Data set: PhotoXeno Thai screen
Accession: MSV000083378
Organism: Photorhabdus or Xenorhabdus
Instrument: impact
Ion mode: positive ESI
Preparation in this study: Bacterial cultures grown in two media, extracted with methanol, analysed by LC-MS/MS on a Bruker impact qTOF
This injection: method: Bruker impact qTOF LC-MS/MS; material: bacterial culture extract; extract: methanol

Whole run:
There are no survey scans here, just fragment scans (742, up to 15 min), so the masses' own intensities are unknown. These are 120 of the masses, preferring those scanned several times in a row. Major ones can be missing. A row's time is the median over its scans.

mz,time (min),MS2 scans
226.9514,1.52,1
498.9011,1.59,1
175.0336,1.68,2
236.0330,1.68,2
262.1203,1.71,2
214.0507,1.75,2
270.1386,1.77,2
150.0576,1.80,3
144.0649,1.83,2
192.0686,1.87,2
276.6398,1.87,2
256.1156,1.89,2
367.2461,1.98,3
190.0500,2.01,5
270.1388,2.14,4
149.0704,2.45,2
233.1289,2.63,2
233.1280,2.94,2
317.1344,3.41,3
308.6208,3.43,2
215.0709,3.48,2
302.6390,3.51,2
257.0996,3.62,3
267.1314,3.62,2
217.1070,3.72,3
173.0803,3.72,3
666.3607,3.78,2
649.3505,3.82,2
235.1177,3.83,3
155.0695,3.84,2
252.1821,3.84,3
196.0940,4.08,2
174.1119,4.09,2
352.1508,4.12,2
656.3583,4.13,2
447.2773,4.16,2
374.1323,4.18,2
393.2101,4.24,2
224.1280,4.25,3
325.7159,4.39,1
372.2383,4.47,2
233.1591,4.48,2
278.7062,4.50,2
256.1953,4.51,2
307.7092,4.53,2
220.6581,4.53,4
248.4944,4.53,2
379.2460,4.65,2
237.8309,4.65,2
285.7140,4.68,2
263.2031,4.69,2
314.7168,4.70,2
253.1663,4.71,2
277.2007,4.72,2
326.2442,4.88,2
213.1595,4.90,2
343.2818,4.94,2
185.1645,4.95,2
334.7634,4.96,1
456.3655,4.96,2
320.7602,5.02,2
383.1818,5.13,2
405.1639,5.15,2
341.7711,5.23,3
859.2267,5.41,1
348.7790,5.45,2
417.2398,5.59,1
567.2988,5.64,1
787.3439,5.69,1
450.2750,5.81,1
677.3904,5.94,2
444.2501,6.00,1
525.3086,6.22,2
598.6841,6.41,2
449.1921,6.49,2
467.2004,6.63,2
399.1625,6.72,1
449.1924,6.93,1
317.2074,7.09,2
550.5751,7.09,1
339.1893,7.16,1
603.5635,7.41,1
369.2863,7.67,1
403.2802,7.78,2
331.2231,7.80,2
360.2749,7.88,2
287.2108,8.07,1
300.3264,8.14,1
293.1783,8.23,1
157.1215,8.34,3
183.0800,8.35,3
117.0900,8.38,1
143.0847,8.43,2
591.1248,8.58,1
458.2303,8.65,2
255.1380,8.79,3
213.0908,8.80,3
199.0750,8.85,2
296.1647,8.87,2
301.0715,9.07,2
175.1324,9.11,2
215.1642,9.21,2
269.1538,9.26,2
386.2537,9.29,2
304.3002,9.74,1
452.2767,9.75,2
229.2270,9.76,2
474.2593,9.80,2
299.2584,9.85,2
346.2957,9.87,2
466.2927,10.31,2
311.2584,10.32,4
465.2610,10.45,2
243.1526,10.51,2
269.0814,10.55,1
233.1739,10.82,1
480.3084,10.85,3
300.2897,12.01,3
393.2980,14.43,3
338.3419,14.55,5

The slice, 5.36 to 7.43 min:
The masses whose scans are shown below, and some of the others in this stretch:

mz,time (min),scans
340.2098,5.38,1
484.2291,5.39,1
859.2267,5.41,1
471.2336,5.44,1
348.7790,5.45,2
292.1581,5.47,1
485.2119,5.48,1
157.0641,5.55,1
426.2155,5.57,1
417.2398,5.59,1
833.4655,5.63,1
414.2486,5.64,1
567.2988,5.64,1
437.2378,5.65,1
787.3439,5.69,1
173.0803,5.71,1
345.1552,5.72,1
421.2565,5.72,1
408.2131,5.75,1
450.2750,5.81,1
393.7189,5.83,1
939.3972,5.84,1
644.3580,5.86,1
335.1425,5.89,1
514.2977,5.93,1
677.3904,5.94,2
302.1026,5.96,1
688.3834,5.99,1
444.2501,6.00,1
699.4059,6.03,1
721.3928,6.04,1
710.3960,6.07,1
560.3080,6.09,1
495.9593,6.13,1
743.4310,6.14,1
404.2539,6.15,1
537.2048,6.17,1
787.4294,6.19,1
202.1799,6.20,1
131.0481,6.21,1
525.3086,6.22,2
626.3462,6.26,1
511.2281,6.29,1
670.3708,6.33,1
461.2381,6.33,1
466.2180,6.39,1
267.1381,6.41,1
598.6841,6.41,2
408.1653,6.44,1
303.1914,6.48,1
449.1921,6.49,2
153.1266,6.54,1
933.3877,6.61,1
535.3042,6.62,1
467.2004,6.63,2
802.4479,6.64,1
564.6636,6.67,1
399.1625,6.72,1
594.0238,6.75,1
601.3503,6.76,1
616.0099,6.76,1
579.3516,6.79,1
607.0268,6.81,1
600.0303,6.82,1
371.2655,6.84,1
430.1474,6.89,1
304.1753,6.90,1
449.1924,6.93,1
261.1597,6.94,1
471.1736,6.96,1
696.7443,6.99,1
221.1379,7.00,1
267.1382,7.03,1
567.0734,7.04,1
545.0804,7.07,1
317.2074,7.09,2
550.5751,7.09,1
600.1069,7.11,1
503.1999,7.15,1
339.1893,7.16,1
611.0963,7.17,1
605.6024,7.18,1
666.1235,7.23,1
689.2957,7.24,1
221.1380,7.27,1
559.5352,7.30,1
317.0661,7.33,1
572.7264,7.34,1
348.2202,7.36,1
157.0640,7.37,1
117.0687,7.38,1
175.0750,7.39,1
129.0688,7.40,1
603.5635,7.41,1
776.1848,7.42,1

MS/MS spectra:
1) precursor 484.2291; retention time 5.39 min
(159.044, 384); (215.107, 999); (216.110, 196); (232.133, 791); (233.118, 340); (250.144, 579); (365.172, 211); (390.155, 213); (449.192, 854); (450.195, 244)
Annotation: Ion C22H34N3O9+, likely [M+NH4]+ of C22H30N2O9; structure open. Confidence 0.91.
Assigned peaks: 159.044: C10H7O2+; 215.107: C14H15O2+; 232.133: C14H18NO2+; 250.144: C14H20NO3+; 390.155: C20H24NO7+; 449.192: C22H29N2O8+ (H2O + NH3 lost)

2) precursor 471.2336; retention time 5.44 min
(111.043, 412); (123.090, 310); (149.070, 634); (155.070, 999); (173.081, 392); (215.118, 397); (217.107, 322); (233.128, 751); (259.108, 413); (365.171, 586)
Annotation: Ion C22H35N2O9+, likely [M+H]+ of C22H34N2O9; structure open. Confidence 0.88.
Assigned peaks: 111.043: C6H7O2+; 123.090: C7H11N2+; 149.070: C8H9N2O+; 155.070: C8H11O3+; 173.081: C8H13O4+; 215.118: C13H15N2O+; 217.107: C10H17O5+; 233.128: C13H17N2O2+; 365.171: C18H25N2O6+ (C4H10O3 lost)

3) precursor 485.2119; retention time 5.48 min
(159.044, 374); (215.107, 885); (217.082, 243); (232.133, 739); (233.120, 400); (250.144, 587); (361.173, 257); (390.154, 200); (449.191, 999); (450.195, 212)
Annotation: Ion C22H33N2O10+, likely [M+H]+ of C22H32N2O10; structure open. Confidence 0.96. Class: Carboxylic acids and derivatives.
Assigned peaks: 159.044: C10H7O2+; 215.107: C14H15O2+; 217.082: C8H13N2O5+; 232.133: C14H18NO2+; 250.144: C14H20NO3+; 361.173: C19H25N2O5+ (C3H8O5 lost); 390.154: C20H24NO7+; 449.191: C22H29N2O8+ (2 H2O lost)
Candidates for C22H32N2O10 [M+H]+, with the chance of each: CC(=O)NC(CC(=O)O)C(O)C(O)C(=O)NC(CC(C)C)C(O)Cc1cccc(O)c1C(=O)O (in silico), p=0.18; none of these, p=0.82

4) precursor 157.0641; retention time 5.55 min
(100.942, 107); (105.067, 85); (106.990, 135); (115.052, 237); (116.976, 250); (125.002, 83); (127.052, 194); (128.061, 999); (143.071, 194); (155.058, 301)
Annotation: Composition C11H9O+; not identified further. Confidence 0.95.
Assigned peaks: 115.052: C9H7+ (C2H2O lost); 127.052: C10H7+ (CH2O lost)

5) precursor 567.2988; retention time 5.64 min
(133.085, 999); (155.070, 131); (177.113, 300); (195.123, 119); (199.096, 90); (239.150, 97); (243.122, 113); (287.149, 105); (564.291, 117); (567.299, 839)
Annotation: Tentative formulas, best first: C26H47O13+, score 0.43. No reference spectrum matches.

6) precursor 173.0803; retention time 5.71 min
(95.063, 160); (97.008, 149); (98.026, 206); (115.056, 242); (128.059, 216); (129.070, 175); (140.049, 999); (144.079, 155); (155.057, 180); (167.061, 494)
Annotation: Best ion formula, uncertain: C8H13O4+. This scan alone may not settle the call. Much of the strong signal is not assigned to this ion.

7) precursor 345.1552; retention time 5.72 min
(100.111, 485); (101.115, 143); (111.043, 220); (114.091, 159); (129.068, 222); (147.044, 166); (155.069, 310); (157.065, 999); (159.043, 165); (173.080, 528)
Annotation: Best ion formula, uncertain: C16H25O8+. This scan alone may not settle the call. Confidence 0.70.
Assigned peaks: 111.043: C6H7O2+; 129.068: C10H9+; 147.044: C9H7O2+; 155.069: C8H11O3+ (C8H14O5 lost); 157.065: C11H9O+; 159.043: C10H7O2+; 173.080: C8H13O4+ (C8H12O4 lost)

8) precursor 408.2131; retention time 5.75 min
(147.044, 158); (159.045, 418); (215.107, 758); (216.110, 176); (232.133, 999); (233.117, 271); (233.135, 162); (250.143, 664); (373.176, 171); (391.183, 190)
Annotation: Ion C20H30N3O6+, likely [M+H]+ of C20H29N3O6; structure open. Confidence 0.79.
Assigned peaks: 147.044: C9H7O2+; 159.045: C10H7O2+; 215.107: C14H15O2+ (C6H15N3O4 lost); 232.133: C14H18NO2+ (C6H12N2O4 lost); 233.117: C14H17O3+ (C6H13N3O3 lost); 250.143: C14H20NO3+ (C6H10N2O3 lost); 373.176: C20H25N2O5+ (H2O + NH3 lost); 391.183: C20H27N2O6+ (NH3 lost)
Candidates for C20H29N3O6 [M+H]+, with the chance of each: CC(C)CC(NC(=O)CC(O)C(N)CC(N)=O)C1Cc2cccc(O)c2C(=O)O1 (in silico), p=0.11; none of these, p=0.89

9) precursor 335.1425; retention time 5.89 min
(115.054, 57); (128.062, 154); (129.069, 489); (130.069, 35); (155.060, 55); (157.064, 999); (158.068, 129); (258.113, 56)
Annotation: Tentative formulas, best first: C17H23N2O3S+, score 0.10. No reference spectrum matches.

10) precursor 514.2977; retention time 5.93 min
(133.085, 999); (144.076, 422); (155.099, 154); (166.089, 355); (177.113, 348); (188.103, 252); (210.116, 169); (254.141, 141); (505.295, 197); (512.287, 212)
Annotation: No formula scored well. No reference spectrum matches.

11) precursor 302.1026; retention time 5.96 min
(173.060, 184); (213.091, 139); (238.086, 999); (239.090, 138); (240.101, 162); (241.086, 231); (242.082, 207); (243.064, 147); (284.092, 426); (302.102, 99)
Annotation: Likely metal adduct ion. Confidence 0.71.

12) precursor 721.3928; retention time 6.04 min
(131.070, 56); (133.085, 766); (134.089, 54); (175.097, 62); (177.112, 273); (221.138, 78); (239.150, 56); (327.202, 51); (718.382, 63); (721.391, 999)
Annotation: Tentative formulas, best first: C35H61O15+, score 0.28; C42H57O10+, score 0.23. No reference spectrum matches.

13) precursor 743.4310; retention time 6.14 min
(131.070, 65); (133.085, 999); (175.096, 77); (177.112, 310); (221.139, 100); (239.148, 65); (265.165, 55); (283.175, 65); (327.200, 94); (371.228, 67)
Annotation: Tentative formulas, best first: C42H63O11+, score 0.18. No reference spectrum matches.

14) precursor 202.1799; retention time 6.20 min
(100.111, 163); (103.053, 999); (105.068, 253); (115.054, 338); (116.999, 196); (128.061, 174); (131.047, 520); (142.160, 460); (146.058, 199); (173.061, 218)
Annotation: Losses from the precursor: C2H4O2 to 142.160. By mass alone: 142.160 C9H20N+, 100.111 C6H14N+. No formula scored well. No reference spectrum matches.

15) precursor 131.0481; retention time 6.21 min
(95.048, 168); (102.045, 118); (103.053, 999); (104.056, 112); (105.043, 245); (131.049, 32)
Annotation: Composition C9H7O+; not identified further. Confidence 0.99.
Assigned peaks: 103.053: C8H7+ (CO lost)

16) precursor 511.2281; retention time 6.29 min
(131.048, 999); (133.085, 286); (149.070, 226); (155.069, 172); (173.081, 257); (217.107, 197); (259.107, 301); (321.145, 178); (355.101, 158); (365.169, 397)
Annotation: Losses from the precursor: C6H10O4 to 365.169. Tentative formulas, best first: C24H35N2O10+, score 0.11. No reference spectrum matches.

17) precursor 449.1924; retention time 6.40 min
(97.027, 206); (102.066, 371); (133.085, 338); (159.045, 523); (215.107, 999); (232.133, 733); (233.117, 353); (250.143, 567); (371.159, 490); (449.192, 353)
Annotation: [M+H]+ of C22H28N2O8; a weak lead is CC(=O)NC1CC(=O)OC1C(O)C(=O)NC(CC(C)C)C1Cc2cccc(O)c2C(=O)O1 or something close to it. Confidence 0.51.
Assigned peaks: 97.027: C5H5O2+; 133.085: C6H13O3+; 159.045: C10H7O2+; 215.107: C14H15O2+; 232.133: C14H18NO2+; 233.117: C14H17O3+; 250.143: C14H20NO3+ (C8H9NO5 lost); 371.159: C20H23N2O5+ (C2H6O3 lost); 449.192: precursor
Candidates for C22H28N2O8 [M+H]+, with the chance of each: CC(=O)NC1CC(=O)OC1C(O)C(=O)NC(CC(C)C)C1Cc2cccc(O)c2C(=O)O1, p=0.42; none of these, p=0.58

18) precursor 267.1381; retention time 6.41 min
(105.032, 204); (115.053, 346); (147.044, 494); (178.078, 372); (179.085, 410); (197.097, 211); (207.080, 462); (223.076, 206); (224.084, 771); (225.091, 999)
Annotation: Likely calcium adduct ion: CaC15H24Na+. Confidence 0.63.

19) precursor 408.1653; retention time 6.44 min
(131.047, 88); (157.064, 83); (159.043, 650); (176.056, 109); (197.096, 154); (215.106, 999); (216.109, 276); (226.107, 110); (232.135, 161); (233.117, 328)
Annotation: Ion C20H26NO8+, likely [M+H]+ of C20H25NO8; structure open. Confidence 0.96.
Assigned peaks: 131.047: C9H7O+; 157.064: C11H9O+; 159.043: C10H7O2+; 176.056: C6H10NO5+; 197.096: C14H13O+; 215.106: C14H15O2+ (C6H11NO6 lost); 226.107: C11H16NO4+ (C9H10O4 lost); 233.117: C14H17O3+ (C6H9NO5 lost)
Candidates for C20H25NO8 [M+H]+, with the chance of each: CC(C)CC(NC(=O)C(O)C1OC(=O)CC1O)C1Cc2cccc(O)c2C(=O)O1 (in silico), p=0.17; none of these, p=0.83

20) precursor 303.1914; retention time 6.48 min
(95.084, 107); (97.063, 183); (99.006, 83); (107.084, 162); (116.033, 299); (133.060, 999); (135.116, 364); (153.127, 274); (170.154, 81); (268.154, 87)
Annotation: Ion C14H27N2O5+, likely [M+H]+ of C14H26N2O5; structure open. This scan alone may not settle the call. Confidence 0.84.
Assigned peaks: 95.084: C7H11+; 97.063: C6H9O+; 99.006: C4H3O3+; 107.084: C8H11+ (C6H16N2O5 lost); 116.033: C4H6NO3+ (C10H21NO2 lost); 133.060: C4H9N2O3+ (C10H18O2 lost); 135.116: C10H15+ (C4H12N2O5 lost); 153.127: C10H17O+ (C4H10N2O4 lost); 170.154: C10H20NO+ (C4H7NO4 lost); 268.154: C14H22NO4+ (H2O + NH3 lost)

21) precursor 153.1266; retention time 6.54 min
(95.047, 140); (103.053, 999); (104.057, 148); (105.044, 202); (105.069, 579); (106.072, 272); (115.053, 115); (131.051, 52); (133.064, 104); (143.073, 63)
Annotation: Composition C10H17O+; not identified further. Much of the strong signal is not assigned to this ion.

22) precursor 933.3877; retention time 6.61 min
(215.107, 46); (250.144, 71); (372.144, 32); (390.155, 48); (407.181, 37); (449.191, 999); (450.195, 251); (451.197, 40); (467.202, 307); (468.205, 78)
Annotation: Composition C44H61N4O18+; not identified further. Confidence 0.92.
Assigned peaks: 215.107: C14H15O2+; 250.144: C14H20NO3+
Candidates for C22H30N2O9 [2M+H]+, with the chance of each: CC(=O)NC(CC(=O)O)C(O)C(O)C(=O)NC(CC(C)C)C1Cc2cccc(O)c2C(=O)O1 (in silico), p=0.15; none of these, p=0.85

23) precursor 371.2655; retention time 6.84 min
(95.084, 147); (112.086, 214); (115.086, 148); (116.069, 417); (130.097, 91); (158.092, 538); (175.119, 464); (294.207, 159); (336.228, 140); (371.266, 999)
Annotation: Ion C18H35N4O4+, likely [M+H]+ of C18H34N4O4; structure open. Confidence 0.92. Class: Carboxylic acids and derivatives.
Assigned peaks: 95.084: C7H11+; 112.086: C5H10N3+; 115.086: C5H11N2O+; 116.069: C5H10NO2+; 130.097: C5H12N3O+; 158.092: C6H12N3O2+; 175.119: C6H15N4O2+ (C12H20O2 lost); 294.207: C17H28NO3+ (CH7N3O lost); 336.228: C18H30N3O3+ (H2O + NH3 lost); 371.266: precursor

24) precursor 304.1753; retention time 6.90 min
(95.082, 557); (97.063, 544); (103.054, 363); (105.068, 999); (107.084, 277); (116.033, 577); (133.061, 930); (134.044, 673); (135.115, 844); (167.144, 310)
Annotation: Ion C14H26NO6+, likely [M+H]+ of C14H25NO6; structure open. This scan alone may not settle the call. Confidence 0.71.
Assigned peaks: 97.063: C6H9O+; 103.054: C8H7+; 105.068: C8H9+; 107.084: C8H11+ (C6H15NO6 lost); 116.033: C4H6NO3+ (C10H20O3 lost); 134.044: C4H8NO4+ (C10H18O2 lost); 135.115: C10H15+ (C4H11NO6 lost)
Candidates for C14H25NO6 [M+H]+, with the chance of each: 3-hydroxydecanoyl aspartic acid, CCCCCCCC(O)CC(=O)NC(CC(=O)O)C(=O)O (in silico), p=0.11; none of these, p=0.89

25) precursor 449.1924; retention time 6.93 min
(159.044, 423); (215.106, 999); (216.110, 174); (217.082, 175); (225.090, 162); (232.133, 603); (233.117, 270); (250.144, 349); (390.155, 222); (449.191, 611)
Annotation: [M+H]+ of C22H28N2O8; a weak lead is CC(=O)NC1CC(=O)OC1C(O)C(=O)NC(CC(C)C)C1Cc2cccc(O)c2C(=O)O1 or something close to it. Confidence 0.52.
Assigned peaks: 159.044: C10H7O2+; 215.106: C14H15O2+; 217.082: C8H13N2O5+; 225.090: C15H13O2+; 232.133: C14H18NO2+; 233.117: C14H17O3+; 250.144: C14H20NO3+ (C8H9NO5 lost); 390.155: C20H24NO7+ (C2H5NO lost); 449.191: precursor
Candidates for C22H28N2O8 [M+H]+, with the chance of each: CC(=O)NC1CC(=O)OC1C(O)C(=O)NC(CC(C)C)C1Cc2cccc(O)c2C(=O)O1, p=0.42; none of these, p=0.58

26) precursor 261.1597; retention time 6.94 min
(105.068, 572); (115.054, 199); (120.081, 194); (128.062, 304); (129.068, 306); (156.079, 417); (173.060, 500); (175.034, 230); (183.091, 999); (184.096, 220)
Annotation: Tentative formulas, best first: C15H21N2O2+, score 0.12. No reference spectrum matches.

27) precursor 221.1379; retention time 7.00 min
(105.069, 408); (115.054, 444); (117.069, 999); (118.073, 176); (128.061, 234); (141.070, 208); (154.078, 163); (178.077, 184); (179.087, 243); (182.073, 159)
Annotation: Tentative formulas, best first: C11H17N4O+, score 0.10. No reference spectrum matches.

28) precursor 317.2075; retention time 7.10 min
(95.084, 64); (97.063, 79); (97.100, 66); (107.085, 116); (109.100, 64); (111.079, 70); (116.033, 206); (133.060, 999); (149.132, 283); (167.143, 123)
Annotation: By mass alone: 116.033 C4H6NO3+, 97.100 C7H13+. Tentative formulas, best first: C15H29N2O5+, score 0.47. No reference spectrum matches.

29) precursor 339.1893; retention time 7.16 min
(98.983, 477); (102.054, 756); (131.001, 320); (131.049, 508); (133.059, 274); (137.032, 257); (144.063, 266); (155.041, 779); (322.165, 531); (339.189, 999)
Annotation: Ion C15H28N2NaO5+, likely [M+Na]+ of C15H28N2O5; structure open. This scan alone may not settle the call. Confidence 0.73.
Assigned peaks: 102.054: C4H8NO2+; 131.049: C9H7O+; 133.059: C4H9N2O3+; 155.041: C4H8N2NaO3+ (C11H20O2 lost); 339.189: precursor

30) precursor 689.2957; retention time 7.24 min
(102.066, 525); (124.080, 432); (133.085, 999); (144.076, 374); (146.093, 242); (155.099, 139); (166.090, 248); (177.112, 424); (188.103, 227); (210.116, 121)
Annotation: No formula scored well. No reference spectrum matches.

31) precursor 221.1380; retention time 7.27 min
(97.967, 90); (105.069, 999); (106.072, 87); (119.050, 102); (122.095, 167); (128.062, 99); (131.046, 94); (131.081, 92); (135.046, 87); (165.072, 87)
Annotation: Tentatively Lidamidine, CNC(=N)NC(=O)Nc1c(C)cccc1C (C11H16N4O, [M+H]+). Confidence 0.58.
Assigned peaks: 105.069: C8H9+ (C3H8N4O lost); 119.050: C8H7O+ (C3H10N4 lost); 122.095: C8H12N+ (C3H5N3O lost)

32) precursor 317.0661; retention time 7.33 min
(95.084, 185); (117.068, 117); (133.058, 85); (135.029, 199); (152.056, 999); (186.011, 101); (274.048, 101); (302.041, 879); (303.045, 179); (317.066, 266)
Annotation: Best ion formula, uncertain: C16H13O7+.

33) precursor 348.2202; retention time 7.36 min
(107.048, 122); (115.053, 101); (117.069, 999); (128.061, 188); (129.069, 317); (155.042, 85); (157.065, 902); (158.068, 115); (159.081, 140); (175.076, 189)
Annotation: No formula scored well. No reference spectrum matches.

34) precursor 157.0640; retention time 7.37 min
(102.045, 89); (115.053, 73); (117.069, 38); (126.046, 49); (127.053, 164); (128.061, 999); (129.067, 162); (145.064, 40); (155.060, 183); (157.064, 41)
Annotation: Composition C11H9O+; not identified further. Confidence 1.00.
Assigned peaks: 115.053: C9H7+ (C2H2O lost); 127.053: C10H7+ (CH2O lost)

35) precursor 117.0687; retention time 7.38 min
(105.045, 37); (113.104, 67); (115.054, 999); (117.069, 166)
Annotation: Best ion formula, uncertain: C9H9+.

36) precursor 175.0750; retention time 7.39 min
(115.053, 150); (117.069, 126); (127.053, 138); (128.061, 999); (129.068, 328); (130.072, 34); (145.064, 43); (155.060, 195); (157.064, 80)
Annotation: Ion C11H11O2+, likely [M+H]+ of C11H10O2; structure open. Confidence 0.78.
Assigned peaks: 115.053: C9H7+ (C2H4O2 lost); 117.069: C9H9+ (C2H2O2 lost); 127.053: C10H7+ (CH4O2 lost); 129.068: C10H9+ (CH2O2 lost); 145.064: C10H9O+ (CH2O lost); 157.064: C11H9O+ (H2O lost)

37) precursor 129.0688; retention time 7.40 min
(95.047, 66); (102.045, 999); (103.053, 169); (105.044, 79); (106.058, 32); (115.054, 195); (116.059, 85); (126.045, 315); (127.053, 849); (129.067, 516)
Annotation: Composition C10H9+; not identified further. Confidence 1.00.
Assigned peaks: 103.053: C8H7+ (C2H2 lost); 115.054: C9H7+ (CH2 lost)

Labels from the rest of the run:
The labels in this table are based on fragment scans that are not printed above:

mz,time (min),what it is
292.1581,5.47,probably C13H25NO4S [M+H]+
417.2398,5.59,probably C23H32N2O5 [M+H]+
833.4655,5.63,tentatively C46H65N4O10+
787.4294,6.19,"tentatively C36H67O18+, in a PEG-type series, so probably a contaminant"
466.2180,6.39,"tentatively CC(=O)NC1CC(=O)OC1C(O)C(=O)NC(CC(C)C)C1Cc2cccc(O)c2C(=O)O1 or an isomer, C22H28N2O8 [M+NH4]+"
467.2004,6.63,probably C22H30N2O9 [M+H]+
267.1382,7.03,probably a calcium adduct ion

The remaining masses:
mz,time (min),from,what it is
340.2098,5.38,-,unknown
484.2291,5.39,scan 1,probably C22H30N2O9 [M+NH4]+
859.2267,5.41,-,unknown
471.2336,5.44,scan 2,probably C22H34N2O9 [M+H]+
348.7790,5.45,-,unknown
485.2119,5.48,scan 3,probably C22H32N2O10 [M+H]+
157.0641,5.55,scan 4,C11H9O+
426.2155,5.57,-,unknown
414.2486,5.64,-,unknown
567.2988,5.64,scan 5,unknown
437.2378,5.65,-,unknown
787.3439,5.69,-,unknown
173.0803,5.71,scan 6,tentatively C8H13O4+ (the spectrum may be mixed)
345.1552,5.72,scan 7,tentatively C16H25O8+
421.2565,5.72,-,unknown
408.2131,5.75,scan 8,probably C20H29N3O6 [M+H]+
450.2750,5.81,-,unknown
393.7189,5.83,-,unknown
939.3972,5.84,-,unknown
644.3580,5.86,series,"likely an ethoxylated polymer, in a series with steps of C2H4O"
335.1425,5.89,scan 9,unknown
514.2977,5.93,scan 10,unknown
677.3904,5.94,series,"likely an ethoxylated polymer, in a series with steps of C2H4O"
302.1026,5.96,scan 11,probably a metal adduct ion
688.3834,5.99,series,"likely an ethoxylated polymer, in a series with steps of C2H4O"
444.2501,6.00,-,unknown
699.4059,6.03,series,"likely an ethoxylated polymer, in a series with steps of C2H4O"
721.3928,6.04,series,"likely an ethoxylated polymer, in a series with steps of C2H4O"
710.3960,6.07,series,"likely an ethoxylated polymer, in a series with steps of C2H4O"
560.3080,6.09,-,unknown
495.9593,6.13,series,"likely an ethoxylated polymer, in a series with steps of C2H4O"
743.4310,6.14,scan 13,unknown
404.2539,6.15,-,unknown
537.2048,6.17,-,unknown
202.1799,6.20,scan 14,unknown
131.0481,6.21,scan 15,C9H7O+
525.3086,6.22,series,"likely an ethoxylated polymer, in a series with steps of C2H4O"
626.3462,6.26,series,"likely an ethoxylated polymer, in a series with steps of C2H4O"
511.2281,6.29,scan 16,unknown
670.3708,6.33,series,"likely an ethoxylated polymer, in a series with steps of C2H4O"
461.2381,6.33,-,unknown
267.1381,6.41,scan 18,probably a calcium adduct ion
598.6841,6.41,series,"likely an ethoxylated polymer, in a series with steps of C2H4O"
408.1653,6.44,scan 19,probably C20H25NO8 [M+H]+
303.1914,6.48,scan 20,probably C14H26N2O5 [M+H]+
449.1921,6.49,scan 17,"tentatively CC(=O)NC1CC(=O)OC1C(O)C(=O)NC(CC(C)C)C1Cc2cccc(O)c2C(=O)O1 or an isomer, C22H28N2O8 [M+H]+"
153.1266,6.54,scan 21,probably C10H17O+ (the spectrum may be mixed)
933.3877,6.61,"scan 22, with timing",probably [2M+H]+ of the molecule that gives 467.2004 (C22H30N2O9)
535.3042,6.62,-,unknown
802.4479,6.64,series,"likely an ethoxylated polymer, in a series with steps of C2H4O"
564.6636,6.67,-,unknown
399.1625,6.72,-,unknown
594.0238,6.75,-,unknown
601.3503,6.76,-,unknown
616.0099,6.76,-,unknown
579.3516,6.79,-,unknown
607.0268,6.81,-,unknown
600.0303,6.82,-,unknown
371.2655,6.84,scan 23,probably C18H34N4O4 [M+H]+
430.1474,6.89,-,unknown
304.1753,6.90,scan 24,probably C14H25NO6 [M+H]+
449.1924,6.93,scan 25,"tentatively CC(=O)NC1CC(=O)OC1C(O)C(=O)NC(CC(C)C)C1Cc2cccc(O)c2C(=O)O1 or an isomer, C22H28N2O8 [M+H]+"
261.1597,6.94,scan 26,unknown
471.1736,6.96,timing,probably [M+Na]+ of the molecule that gives 449.1924 (C22H28N2O8)
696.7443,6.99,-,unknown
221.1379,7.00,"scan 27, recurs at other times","unknown (perhaps background, or a peak's tail)"
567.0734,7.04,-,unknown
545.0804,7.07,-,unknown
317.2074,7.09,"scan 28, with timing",probably [M+H]+ of the molecule that gives 339.1893 (C15H28N2O5)
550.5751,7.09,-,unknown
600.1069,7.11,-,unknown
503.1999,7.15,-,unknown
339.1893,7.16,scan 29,probably C15H28N2O5 [M+Na]+
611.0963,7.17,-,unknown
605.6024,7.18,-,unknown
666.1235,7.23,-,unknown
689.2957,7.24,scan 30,unknown
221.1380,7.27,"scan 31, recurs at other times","tentatively Lidamidine, C11H16N4O [M+H]+ (perhaps background, or a peak's tail)"
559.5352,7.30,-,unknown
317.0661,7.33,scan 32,tentatively C16H13O7+
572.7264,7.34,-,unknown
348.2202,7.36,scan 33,unknown
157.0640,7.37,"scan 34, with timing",probably [M+H-H2O]+ of the molecule that gives 175.0750 (C11H10O2)
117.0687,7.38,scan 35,tentatively C9H9+
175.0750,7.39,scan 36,probably C11H10O2 [M+H]+
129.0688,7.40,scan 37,C10H9+
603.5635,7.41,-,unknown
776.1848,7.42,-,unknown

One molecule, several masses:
- At 6.63 min, 2 masses probably come from one molecule, C22H30N2O9: 467.2004 [M+H]+ and 933.3877 [2M+H]+.
- At 6.93 min, 2 masses probably come from one molecule, tentatively CC(=O)NC1CC(=O)OC1C(O)C(=O)NC(CC(C)C)C1Cc2cccc(O)c2C(=O)O1 or an isomer (C22H28N2O8): 449.1924 [M+H]+ and 471.1736 [M+Na]+.
- At 7.16 min, 2 masses probably come from one molecule, C15H28N2O5: 339.1893 [M+Na]+ and 317.2074 [M+H]+.
- At 7.39 min, 2 masses probably come from one molecule, C11H10O2: 175.0750 [M+H]+ and 157.0640 [M+H-H2O]+.